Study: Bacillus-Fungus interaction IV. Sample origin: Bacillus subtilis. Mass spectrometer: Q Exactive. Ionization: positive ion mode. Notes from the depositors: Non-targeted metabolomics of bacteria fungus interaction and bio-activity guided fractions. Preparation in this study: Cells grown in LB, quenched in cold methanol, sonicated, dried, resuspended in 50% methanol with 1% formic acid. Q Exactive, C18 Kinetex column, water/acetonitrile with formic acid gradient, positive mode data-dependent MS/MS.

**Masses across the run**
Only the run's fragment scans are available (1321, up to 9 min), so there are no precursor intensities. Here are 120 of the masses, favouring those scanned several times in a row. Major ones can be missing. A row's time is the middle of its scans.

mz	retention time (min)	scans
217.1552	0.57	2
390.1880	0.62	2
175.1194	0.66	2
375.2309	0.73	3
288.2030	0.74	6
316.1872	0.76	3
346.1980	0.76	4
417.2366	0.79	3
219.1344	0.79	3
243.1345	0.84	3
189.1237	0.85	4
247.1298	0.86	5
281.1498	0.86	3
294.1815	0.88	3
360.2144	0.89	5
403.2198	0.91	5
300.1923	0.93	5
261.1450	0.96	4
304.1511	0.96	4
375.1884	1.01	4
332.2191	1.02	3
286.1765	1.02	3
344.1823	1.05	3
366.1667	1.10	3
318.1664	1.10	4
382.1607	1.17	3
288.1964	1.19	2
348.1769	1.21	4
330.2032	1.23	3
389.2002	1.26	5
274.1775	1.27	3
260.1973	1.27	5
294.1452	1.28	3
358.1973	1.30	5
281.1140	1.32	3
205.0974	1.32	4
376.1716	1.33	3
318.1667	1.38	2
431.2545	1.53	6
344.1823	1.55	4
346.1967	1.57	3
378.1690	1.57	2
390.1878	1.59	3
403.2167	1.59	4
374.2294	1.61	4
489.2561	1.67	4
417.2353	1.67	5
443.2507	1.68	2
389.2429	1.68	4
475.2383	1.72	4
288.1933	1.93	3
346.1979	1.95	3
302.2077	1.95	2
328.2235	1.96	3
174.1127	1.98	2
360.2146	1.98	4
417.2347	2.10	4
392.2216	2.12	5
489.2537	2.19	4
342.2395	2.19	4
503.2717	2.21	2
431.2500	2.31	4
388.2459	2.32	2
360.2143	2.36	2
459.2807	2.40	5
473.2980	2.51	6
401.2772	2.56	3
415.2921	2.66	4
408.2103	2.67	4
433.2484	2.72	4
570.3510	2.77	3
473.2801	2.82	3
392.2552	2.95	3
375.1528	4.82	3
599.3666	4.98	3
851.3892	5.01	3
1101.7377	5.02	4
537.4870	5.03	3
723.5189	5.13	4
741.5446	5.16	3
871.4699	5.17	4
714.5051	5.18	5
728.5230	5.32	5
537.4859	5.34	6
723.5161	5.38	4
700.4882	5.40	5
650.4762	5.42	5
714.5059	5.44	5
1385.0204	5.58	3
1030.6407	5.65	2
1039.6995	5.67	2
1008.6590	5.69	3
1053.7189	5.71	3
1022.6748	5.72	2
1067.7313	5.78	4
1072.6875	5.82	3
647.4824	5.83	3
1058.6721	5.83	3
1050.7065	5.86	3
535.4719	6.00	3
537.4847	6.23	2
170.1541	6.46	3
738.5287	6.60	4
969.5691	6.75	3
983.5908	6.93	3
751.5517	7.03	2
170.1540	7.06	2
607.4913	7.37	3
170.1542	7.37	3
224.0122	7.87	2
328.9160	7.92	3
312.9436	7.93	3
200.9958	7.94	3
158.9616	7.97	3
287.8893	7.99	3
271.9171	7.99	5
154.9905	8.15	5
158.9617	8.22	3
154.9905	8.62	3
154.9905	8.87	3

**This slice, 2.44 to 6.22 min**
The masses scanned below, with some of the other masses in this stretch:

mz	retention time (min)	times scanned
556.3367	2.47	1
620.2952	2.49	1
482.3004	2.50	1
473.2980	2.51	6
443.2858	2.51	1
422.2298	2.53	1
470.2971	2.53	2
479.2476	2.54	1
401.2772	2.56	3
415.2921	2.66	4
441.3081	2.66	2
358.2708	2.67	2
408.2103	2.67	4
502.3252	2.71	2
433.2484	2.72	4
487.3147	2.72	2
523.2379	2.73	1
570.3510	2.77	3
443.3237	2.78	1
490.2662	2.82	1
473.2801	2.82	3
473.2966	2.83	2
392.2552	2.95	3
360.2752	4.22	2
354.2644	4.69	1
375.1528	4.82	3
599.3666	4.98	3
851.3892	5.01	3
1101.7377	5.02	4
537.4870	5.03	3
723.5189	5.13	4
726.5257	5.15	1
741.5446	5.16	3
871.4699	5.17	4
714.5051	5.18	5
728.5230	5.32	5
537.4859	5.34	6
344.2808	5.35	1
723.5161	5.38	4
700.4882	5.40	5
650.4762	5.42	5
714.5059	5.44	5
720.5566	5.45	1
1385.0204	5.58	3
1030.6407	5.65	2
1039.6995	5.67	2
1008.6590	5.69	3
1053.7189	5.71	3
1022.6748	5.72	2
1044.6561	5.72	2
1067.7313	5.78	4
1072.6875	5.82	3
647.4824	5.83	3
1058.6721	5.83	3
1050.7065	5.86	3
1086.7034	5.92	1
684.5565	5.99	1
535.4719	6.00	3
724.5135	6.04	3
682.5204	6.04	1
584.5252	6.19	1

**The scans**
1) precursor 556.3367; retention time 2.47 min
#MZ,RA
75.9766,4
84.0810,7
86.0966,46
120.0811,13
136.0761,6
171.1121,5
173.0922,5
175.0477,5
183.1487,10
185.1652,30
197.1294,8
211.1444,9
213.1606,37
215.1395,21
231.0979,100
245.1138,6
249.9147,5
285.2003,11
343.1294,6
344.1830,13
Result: Ion C26H46N5O8+, likely [M+H]+ of C26H45N5O8; structure open. (p = 0.96). Likely class: Polypeptides.
Annotated peaks: 344.1830 = C15H26N3O6+; 245.1138 = C10H17N2O5+; 231.0979 = C9H15N2O5+; 215.1395 = C10H19N2O3+; 213.1606 = C11H21N2O2+; 211.1444 = C11H19N2O2+; 197.1294 = C10H17N2O2+; 185.1652 = C10H21N2O+; 183.1487 = C10H19N2O+; 173.0922 = C7H13N2O3+; 171.1121 = C8H15N2O2+; 136.0761 = C8H10NO+; 120.0811 = C8H10N+; 86.0966 = C5H12N+; 84.0810 = C5H10N+

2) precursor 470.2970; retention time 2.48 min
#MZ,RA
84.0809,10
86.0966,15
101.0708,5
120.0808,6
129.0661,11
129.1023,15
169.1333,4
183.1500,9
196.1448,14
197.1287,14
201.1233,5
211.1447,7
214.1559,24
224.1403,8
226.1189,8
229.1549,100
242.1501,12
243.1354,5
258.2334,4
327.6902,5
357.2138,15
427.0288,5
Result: Ion C22H40N5O6+, likely [M+H]+ of C22H39N5O6; structure open. (p = 0.95).
Annotated peaks: 357.2138 = C16H29N4O5+ (C6H11NO lost); 242.1501 = C11H20N3O3+; 229.1549 = C11H21N2O3+; 226.1189 = C10H16N3O3+; 224.1403 = C11H18N3O2+; 214.1559 = C10H20N3O2+; 211.1447 = C11H19N2O2+; 201.1233 = C9H17N2O3+; 197.1287 = C10H17N2O2+; 196.1448 = C10H18N3O+; 183.1500 = C10H19N2O+; 169.1333 = C9H17N2O+; 129.1023 = C6H13N2O+; 129.0661 = C5H9N2O2+; 120.0808 = C8H10N+; 101.0708 = C4H9N2O+; 86.0966 = C5H12N+; 84.0809 = C5H10N+

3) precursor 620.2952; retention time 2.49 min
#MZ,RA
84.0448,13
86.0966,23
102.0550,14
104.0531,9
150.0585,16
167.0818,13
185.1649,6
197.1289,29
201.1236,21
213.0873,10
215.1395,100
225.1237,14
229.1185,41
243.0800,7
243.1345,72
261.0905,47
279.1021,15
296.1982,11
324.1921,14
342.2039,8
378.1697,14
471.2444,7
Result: Ion C26H46N5O10S+, likely [M+H]+ of C26H45N5O10S; structure open. (p = 0.99).
Annotated peaks: 342.2039 = C16H28N3O5+; 324.1921 = C16H26N3O4+; 296.1982 = C15H26N3O3+; 243.1345 = C11H19N2O4+; 229.1185 = C10H17N2O4+; 225.1237 = C11H17N2O3+; 215.1395 = C10H19N2O3+; 213.0873 = C9H13N2O4+; 201.1236 = C9H17N2O3+; 197.1289 = C10H17N2O2+; 185.1649 = C10H21N2O+; 167.0818 = C8H11N2O2+; 150.0585 = C5H12NO2S+; 104.0531 = C4H10NS+; 102.0550 = C4H8NO2+; 86.0966 = C5H12N+; 84.0448 = C4H6NO+

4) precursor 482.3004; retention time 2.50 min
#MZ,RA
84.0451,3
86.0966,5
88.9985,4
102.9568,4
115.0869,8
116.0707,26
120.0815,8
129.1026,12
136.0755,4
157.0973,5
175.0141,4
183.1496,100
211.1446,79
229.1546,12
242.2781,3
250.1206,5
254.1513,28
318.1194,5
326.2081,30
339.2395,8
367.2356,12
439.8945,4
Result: Ion C23H40N5O6+, likely [M+H]+ of C23H39N5O6; structure open. (p = 0.94). Likely class: Polypeptides.
Annotated peaks: 339.2395 = C17H31N4O3+ (C6H9NO3 lost); 326.2081 = C16H28N3O4+ (C7H12N2O2 lost); 229.1546 = C11H21N2O3+; 211.1446 = C11H19N2O2+; 183.1496 = C10H19N2O+; 157.0973 = C7H13N2O2+; 136.0755 = C8H10NO+; 129.1026 = C6H13N2O+; 120.0815 = C8H10N+; 116.0707 = C5H10NO2+; 115.0869 = C5H11N2O+; 86.0966 = C5H12N+

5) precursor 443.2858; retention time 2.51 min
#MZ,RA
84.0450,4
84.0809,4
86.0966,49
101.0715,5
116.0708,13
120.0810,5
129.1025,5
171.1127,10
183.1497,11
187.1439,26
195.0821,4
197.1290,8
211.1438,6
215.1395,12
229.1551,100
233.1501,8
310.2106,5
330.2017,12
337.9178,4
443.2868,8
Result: Ion C21H39N4O6+, likely [M+H]+ of C21H38N4O6; structure open. (p = 0.96).
Annotated peaks: 443.2868 = C21H39N4O6+ (precursor); 330.2017 = C15H28N3O5+ (C6H11NO lost); 233.1501 = C10H21N2O4+; 229.1551 = C11H21N2O3+; 215.1395 = C10H19N2O3+; 211.1438 = C11H19N2O2+; 197.1290 = C10H17N2O2+; 187.1439 = C9H19N2O2+; 183.1497 = C10H19N2O+; 171.1127 = C8H15N2O2+; 129.1025 = C6H13N2O+; 120.0810 = C8H10N+; 116.0708 = C5H10NO2+; 101.0715 = C4H9N2O+; 86.0966 = C5H12N+; 84.0450 = C4H6NO+

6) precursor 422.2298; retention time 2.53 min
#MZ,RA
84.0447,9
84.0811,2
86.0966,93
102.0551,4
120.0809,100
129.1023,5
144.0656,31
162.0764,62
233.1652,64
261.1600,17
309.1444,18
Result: Ion C21H32N3O6+, likely [M+H]+ of C21H31N3O6; structure open. (p = 0.98).
Annotated peaks: 309.1444 = C15H21N2O5+ (C6H11NO lost); 261.1600 = C15H21N2O2+ (C6H11NO4 lost); 233.1652 = C14H21N2O+ (C7H11NO5 lost); 162.0764 = C6H12NO4+; 144.0656 = C6H10NO3+; 129.1023 = C6H13N2O+; 120.0809 = C8H10N+; 86.0966 = C5H12N+; 84.0447 = C4H6NO+

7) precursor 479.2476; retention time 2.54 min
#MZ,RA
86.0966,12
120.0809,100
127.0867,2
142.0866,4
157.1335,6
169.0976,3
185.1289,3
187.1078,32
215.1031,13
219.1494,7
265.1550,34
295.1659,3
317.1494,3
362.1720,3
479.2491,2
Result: Ion C23H35N4O7+, likely [M+H]+ of C23H34N4O7; structure open. (p = 0.98).
Annotated peaks: 479.2491 = C23H35N4O7+ (precursor); 265.1550 = C14H21N2O3+; 219.1494 = C13H19N2O+; 215.1031 = C9H15N2O4+; 187.1078 = C8H15N2O3+; 157.1335 = C8H17N2O+; 120.0809 = C8H10N+; 86.0966 = C5H12N+
Possible structures for C23H34N4O7 [M+H]+ (probability): CC(C)C(NC(=O)C(Cc1ccccc1)NC(=O)C(NC(=O)C(N)CC(=O)O)C(C)C)C(=O)O (in silico): 19%; other: 81%

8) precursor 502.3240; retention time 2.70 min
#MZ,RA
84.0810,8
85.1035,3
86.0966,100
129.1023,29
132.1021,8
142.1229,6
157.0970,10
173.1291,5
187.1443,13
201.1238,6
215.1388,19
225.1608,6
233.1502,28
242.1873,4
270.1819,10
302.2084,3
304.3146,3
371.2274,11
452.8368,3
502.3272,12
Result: Ion C23H44N5O7+, likely [M+H]+ of C23H43N5O7; structure open. (p = 0.92). Likely class: Carboxylic acids and derivatives.
Annotated peaks: 502.3272 = C23H44N5O7+ (precursor); 270.1819 = C13H24N3O3+; 233.1502 = C10H21N2O4+; 225.1608 = C12H21N2O2+; 215.1388 = C10H19N2O3+; 201.1238 = C9H17N2O3+; 187.1443 = C9H19N2O2+; 173.1291 = C8H17N2O2+; 157.0970 = C7H13N2O2+; 142.1229 = C8H16NO+; 132.1021 = C6H14NO2+; 129.1023 = C6H13N2O+; 86.0966 = C5H12N+; 84.0810 = C5H10N+

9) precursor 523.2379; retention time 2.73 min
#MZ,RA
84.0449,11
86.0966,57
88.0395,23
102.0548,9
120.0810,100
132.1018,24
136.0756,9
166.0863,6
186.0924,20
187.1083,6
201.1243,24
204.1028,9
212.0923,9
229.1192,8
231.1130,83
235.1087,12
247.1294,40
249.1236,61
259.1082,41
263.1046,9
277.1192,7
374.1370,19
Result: Ion C24H35N4O9+, likely [M+H]+ of C24H34N4O9; structure open. (p = 0.99). Likely class: Polypeptides.
Annotated peaks: 277.1192 = C14H17N2O4+; 259.1082 = C14H15N2O3+; 249.1236 = C13H17N2O3+; 247.1294 = C10H19N2O5+; 235.1087 = C12H15N2O3+; 231.1130 = C13H15N2O2+; 229.1192 = C10H17N2O4+; 212.0923 = C10H14NO4+; 204.1028 = C12H14NO2+; 201.1243 = C9H17N2O3+; 187.1083 = C8H15N2O3+; 186.0924 = C12H12NO+; 166.0863 = C9H12NO2+; 136.0756 = C8H10NO+; 132.1018 = C6H14NO2+; 120.0810 = C8H10N+; 102.0548 = C4H8NO2+; 88.0395 = C3H6NO2+; 86.0966 = C5H12N+; 84.0449 = C4H6NO+
Possible structures for C24H34N4O9 [M+H]+ (probability): CC(C)CC(NC(=O)C(CC(=O)O)NC(=O)C(Cc1ccccc1)NC(=O)C(N)CCC(=O)O)C(=O)O (in silico): 9%; CCC(C)C(NC(=O)C(CC(=O)O)NC(=O)C(Cc1ccccc1)NC(=O)C(N)CCC(=O)O)C(=O)O (in silico): 4%; other: 87%

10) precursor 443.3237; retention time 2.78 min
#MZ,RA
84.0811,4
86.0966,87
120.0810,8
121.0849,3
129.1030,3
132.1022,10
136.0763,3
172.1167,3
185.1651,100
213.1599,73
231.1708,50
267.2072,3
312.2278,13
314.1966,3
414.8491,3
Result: Ion C22H43N4O5+, likely [M+H]+ of C22H42N4O5; structure open. (p = 0.96).
Annotated peaks: 312.2278 = C16H30N3O3+ (C6H13NO2 lost); 231.1708 = C11H23N2O3+; 213.1599 = C11H21N2O2+; 185.1651 = C10H21N2O+; 132.1022 = C6H14NO2+; 120.0810 = C8H10N+; 86.0966 = C5H12N+; 84.0811 = C5H10N+

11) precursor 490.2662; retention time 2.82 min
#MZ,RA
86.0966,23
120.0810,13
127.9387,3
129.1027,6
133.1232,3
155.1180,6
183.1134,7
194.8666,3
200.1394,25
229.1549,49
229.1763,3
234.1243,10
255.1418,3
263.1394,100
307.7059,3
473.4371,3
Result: Ion C24H36N5O6+, likely [M+H]+ of C24H35N5O6; structure open. (p = 0.96).
Annotated peaks: 263.1394 = C14H19N2O3+; 234.1243 = C12H16N3O2+; 229.1549 = C11H21N2O3+; 200.1394 = C9H18N3O2+; 183.1134 = C9H15N2O2+; 155.1180 = C8H15N2O+; 129.1027 = C6H13N2O+; 120.0810 = C8H10N+; 86.0966 = C5H12N+

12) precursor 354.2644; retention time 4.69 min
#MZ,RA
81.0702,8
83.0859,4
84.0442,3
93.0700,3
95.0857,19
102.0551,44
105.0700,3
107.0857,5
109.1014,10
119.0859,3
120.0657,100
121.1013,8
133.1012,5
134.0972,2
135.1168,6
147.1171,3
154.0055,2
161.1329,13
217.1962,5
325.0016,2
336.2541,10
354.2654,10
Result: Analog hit: FA 18:2 amide of threonine | [M+H]+ | delta -28.0313 | -C2H4. So [M+H]+ of C20H35NO4. Likely change: C2H4 fewer (chain two carbons shorter). The scaffold is a hypothesis.
Annotated peaks: 354.2654 = C20H36NO4+ (precursor); 336.2541 = C20H34NO3+ (H2O lost); 217.1962 = C16H25+ (C4H11NO4 lost); 161.1329 = C12H17+ (C8H19NO4 lost); 147.1171 = C11H15+; 135.1168 = C10H15+; 133.1012 = C10H13+; 121.1013 = C9H13+; 120.0657 = C4H10NO3+; 119.0859 = C9H11+; 109.1014 = C8H13+; 107.0857 = C8H11+; 105.0700 = C8H9+; 102.0551 = C4H8NO2+; 95.0857 = C7H11+; 93.0700 = C7H9+; 84.0442 = C4H6NO+; 83.0859 = C6H11+; 81.0702 = C6H9+

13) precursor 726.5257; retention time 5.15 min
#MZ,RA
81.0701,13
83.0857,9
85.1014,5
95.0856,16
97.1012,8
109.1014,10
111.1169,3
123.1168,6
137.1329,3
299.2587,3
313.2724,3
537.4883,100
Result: PG 31:0, C37H73O10P, [M+NH4]+; phosphatidylglycerol (or its isomer BMP) by its class-specific fragments.
Annotated peaks: 537.4883 = C34H65O4+; 123.1168 = C9H15+; 109.1014 = C8H13+; 97.1012 = C7H13+; 95.0856 = C7H11+; 85.1014 = C6H13+; 83.0857 = C6H11+; 81.0701 = C6H9+

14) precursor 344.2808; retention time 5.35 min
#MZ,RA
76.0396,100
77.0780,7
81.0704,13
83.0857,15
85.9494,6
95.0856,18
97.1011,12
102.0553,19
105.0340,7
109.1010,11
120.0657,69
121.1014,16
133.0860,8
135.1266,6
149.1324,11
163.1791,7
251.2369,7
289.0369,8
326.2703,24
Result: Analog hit: FA 17:1 amide of threonine | [M+H]+ | delta -26.0157 | -C2H2. Ion C19H38NO4+, neutral C19H37NO4. The scaffold is a hypothesis.
Annotated peaks: 326.2703 = C19H36NO3+ (H2O lost); 251.2369 = C17H31O+ (C2H7NO3 lost); 149.1324 = C11H17+; 121.1014 = C9H13+; 120.0657 = C4H10NO3+; 109.1010 = C8H13+; 102.0553 = C4H8NO2+; 97.1011 = C7H13+; 95.0856 = C7H11+; 83.0857 = C6H11+; 81.0704 = C6H9+; 76.0396 = C2H6NO2+

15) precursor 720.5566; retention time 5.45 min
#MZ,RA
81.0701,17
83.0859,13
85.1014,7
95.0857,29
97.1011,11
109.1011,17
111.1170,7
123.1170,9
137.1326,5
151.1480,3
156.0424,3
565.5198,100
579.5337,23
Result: The ion is C39H79NO8P+. (p = 1.00).
Annotated peaks: 579.5337 = C37H71O4+ (C2H8NO4P lost); 565.5198 = C36H69O4+ (C3H10NO4P lost); 137.1326 = C10H17+; 123.1170 = C9H15+; 111.1170 = C8H15+; 109.1011 = C8H13+; 97.1011 = C7H13+; 95.0857 = C7H11+; 85.1014 = C6H13+; 83.0859 = C6H11+; 81.0701 = C6H9+

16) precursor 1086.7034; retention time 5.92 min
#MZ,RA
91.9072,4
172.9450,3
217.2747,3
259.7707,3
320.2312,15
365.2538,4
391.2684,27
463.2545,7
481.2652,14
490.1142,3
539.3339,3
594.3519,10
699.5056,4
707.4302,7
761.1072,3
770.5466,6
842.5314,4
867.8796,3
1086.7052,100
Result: Ion C55H97N7NaO13+, likely [M+Na]+ of C55H97N7O13; structure open. (p = 0.94).
Annotated peaks: 1086.7052 = C55H97N7NaO13+ (precursor); 842.5314 = C45H72N5O10+; 320.2312 = C16H31N3NaO2+
Possible structures for C55H97N7O13 [M+Na]+ (probability): CC(C)CCCCCCCCCCCC1CC(=O)NC(CCC(=O)O)C(=O)NC(CC(C)C)C(=O)NC(CC(C)C)C(=O)NC(C(C)C)C(=O)NC(CC(=O)O)C(=O)NC(CC(C)C)C(=O)NC(CC(C)C)C(=O)O1 (in silico): 13%; CCC(C)C1NC(=O)C(CC(C)C)NC(=O)C(CC(=O)O)NC(=O)C(C(C)C)NC(=O)C(CC(C)C)NC(=O)C(CC(C)C)NC(=O)C(CCC(=O)O)NC(=O)CC(CCCCCCCCCCCC(C)C)OC1=O (in silico): 8%; other: 79%

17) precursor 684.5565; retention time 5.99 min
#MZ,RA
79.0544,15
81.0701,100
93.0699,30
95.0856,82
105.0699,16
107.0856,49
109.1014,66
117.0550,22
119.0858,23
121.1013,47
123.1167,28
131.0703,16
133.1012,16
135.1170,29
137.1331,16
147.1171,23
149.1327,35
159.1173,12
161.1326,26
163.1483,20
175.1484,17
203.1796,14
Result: Ion C43H74NO5+, likely [M+NH4]+ of C43H70O5; structure open. (p = 0.92). Likely class: Prenol lipids.
Annotated peaks: 203.1796 = C15H23+; 175.1484 = C13H19+; 163.1483 = C12H19+; 161.1326 = C12H17+; 159.1173 = C12H15+; 149.1327 = C11H17+; 147.1171 = C11H15+; 137.1331 = C10H17+; 135.1170 = C10H15+; 133.1012 = C10H13+; 131.0703 = C6H11O3+; 123.1167 = C9H15+; 121.1013 = C9H13+; 119.0858 = C9H11+; 117.0550 = C5H9O3+; 109.1014 = C8H13+; 107.0856 = C8H11+; 105.0699 = C8H9+; 95.0856 = C7H11+; 93.0699 = C7H9+; 81.0701 = C6H9+; 79.0544 = C6H7+

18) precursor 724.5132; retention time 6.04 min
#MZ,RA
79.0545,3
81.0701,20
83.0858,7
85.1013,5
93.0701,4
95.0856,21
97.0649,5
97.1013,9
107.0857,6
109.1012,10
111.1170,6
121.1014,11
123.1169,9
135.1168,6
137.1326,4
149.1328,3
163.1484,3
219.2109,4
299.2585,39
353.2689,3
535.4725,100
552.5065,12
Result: Fragments are those of a phosphatidylglycerol (or its isomer BMP). Mass fits PG 31:1, C37H71O10P, as [M+NH4]+. Sum composition; the individual chains are not resolved.
Annotated peaks: 535.4725 = C34H63O4+; 299.2585 = C18H35O3+; 137.1326 = C10H17+; 135.1168 = C10H15+; 123.1169 = C9H15+; 121.1014 = C9H13+; 111.1170 = C8H15+; 109.1012 = C8H13+; 107.0857 = C8H11+; 97.1013 = C7H13+; 97.0649 = C6H9O+; 95.0856 = C7H11+; 85.1013 = C6H13+; 83.0858 = C6H11+; 81.0701 = C6H9+

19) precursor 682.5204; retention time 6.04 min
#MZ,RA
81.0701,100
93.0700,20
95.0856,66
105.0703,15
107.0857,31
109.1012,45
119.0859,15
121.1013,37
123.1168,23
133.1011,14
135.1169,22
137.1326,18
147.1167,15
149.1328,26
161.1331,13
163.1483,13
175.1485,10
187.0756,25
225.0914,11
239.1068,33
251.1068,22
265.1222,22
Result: Ion C46H68NO3+, likely [M+NH4]+ of C46H64O3; structure open. (p = 0.98). Likely class: Prenol lipids.
Annotated peaks: 265.1222 = C18H17O2+; 251.1068 = C17H15O2+; 239.1068 = C16H15O2+; 225.0914 = C15H13O2+; 187.0756 = C12H11O2+; 175.1485 = C13H19+; 163.1483 = C12H19+; 161.1331 = C12H17+; 149.1328 = C11H17+; 147.1167 = C11H15+; 137.1326 = C10H17+; 135.1169 = C10H15+; 133.1011 = C10H13+; 123.1168 = C9H15+; 121.1013 = C9H13+; 119.0859 = C9H11+; 109.1012 = C8H13+; 107.0857 = C8H11+; 105.0703 = C8H9+; 95.0856 = C7H11+; 93.0700 = C7H9+; 81.0701 = C6H9+

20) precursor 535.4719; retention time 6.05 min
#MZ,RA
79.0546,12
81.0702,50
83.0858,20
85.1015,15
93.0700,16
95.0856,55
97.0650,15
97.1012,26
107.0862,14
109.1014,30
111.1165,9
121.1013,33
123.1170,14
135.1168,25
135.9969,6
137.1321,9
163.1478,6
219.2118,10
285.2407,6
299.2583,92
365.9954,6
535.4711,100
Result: Best ion formula, uncertain: C34H63O4+.
Annotated peaks: 535.4711 = C34H63O4+ (precursor); 299.2583 = C18H35O3+; 219.2118 = C16H27+; 163.1478 = C12H19+; 137.1321 = C10H17+; 135.1168 = C10H15+; 123.1170 = C9H15+; 121.1013 = C9H13+; 111.1165 = C8H15+; 109.1014 = C8H13+; 107.0862 = C8H11+; 97.1012 = C7H13+; 97.0650 = C6H9O+; 95.0856 = C7H11+; 93.0700 = C7H9+; 85.1015 = C6H13+; 83.0858 = C6H11+; 81.0702 = C6H9+; 79.0546 = C6H7+

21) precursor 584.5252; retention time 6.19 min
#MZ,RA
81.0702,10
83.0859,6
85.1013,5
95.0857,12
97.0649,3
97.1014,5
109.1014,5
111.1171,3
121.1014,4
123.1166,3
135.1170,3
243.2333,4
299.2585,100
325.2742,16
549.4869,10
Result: diacylglycerol; DG 15:0_17:1; C35H66O5; [M+NH4]+.
Annotated peaks: 549.4869 = C35H65O4+ (H2O + NH3 lost); 325.2742 = C20H37O3+; 299.2585 = C18H35O3+; 121.1014 = C9H13+; 109.1014 = C8H13+; 97.1014 = C7H13+; 95.0857 = C7H11+; 85.1013 = C6H13+; 83.0859 = C6H11+; 81.0702 = C6H9+

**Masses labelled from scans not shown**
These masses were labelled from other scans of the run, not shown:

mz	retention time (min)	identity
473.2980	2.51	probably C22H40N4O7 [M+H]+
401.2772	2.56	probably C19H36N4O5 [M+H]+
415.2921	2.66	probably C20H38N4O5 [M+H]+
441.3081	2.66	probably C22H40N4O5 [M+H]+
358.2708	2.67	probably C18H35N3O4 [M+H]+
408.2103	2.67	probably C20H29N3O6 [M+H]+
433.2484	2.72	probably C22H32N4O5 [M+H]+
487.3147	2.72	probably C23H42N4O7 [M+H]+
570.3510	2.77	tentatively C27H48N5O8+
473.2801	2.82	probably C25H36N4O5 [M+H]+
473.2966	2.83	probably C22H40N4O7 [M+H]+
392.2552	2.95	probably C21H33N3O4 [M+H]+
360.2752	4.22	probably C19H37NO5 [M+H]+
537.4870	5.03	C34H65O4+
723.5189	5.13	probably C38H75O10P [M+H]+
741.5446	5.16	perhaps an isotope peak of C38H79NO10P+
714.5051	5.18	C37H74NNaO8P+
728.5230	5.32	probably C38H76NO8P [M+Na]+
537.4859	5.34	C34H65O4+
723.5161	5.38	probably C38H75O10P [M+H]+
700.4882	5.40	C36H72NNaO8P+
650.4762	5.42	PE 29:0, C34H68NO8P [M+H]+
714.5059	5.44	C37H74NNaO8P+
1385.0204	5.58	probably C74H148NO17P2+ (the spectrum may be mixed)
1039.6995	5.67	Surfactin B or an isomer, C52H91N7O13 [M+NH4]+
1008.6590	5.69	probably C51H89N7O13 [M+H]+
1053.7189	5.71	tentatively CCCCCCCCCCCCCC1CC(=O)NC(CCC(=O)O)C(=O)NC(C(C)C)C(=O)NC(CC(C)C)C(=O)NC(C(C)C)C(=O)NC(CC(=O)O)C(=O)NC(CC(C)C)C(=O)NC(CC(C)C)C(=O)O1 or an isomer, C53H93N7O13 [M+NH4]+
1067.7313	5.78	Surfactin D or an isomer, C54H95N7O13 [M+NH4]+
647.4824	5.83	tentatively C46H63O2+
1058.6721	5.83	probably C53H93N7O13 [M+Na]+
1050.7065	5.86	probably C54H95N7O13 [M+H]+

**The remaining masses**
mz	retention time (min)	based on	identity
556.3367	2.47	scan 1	probably C26H45N5O8 [M+H]+
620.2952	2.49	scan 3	probably C26H45N5O10S [M+H]+
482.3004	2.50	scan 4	probably C23H39N5O6 [M+H]+
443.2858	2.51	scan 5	probably C21H38N4O6 [M+H]+
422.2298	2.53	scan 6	probably C21H31N3O6 [M+H]+
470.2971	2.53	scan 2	probably C22H39N5O6 [M+H]+
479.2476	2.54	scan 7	probably C23H34N4O7 [M+H]+
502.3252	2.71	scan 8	probably C23H43N5O7 [M+H]+
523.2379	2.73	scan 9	probably C24H34N4O9 [M+H]+
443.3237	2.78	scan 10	probably C22H42N4O5 [M+H]+
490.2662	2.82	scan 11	probably C24H35N5O6 [M+H]+
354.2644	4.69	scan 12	probably C20H35NO4 [M+H]+
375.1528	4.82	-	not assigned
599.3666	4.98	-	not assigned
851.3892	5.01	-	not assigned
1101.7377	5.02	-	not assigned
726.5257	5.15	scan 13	PG 31:0 or its isomer BMP, C37H73O10P [M+NH4]+
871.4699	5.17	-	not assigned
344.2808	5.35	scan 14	probably C19H37NO4 [M+H]+
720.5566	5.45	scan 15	C39H79NO8P+
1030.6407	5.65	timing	probably [M+Na]+ of the molecule that gives 1008.6590 (C51H89N7O13)
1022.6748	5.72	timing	probably [M+H]+ of the molecule that gives 1039.6995 (Surfactin B or an isomer)
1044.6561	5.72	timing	probably [M+Na]+ of the molecule that gives 1039.6995 (Surfactin B or an isomer)
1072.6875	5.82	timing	probably [M+Na]+ of the molecule that gives 1067.7313 (Surfactin D or an isomer)
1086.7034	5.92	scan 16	probably C55H97N7O13 [M+Na]+
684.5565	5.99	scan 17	probably C43H70O5 [M+NH4]+
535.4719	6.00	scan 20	tentatively C34H63O4+
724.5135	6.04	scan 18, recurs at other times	PG 31:1 or its isomer BMP, C37H71O10P [M+NH4]+ (perhaps background, or a peak's tail)
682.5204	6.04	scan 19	probably C46H64O3 [M+NH4]+
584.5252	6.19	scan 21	DG 15:0_17:1, C35H66O5 [M+NH4]+

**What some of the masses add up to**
- At 5.67 min, 3 masses probably come from one molecule, Surfactin B or an isomer (C52H91N7O13): 1039.6995 [M+NH4]+, 1022.6748 [M+H]+ and 1044.6561 [M+Na]+.
- At 5.69 min, 2 masses probably come from one molecule, C51H89N7O13: 1008.6590 [M+H]+ and 1030.6407 [M+Na]+.
- At 5.78 min, 2 masses probably come from one molecule, Surfactin D or an isomer (C54H95N7O13): 1067.7313 [M+NH4]+ and 1072.6875 [M+Na]+.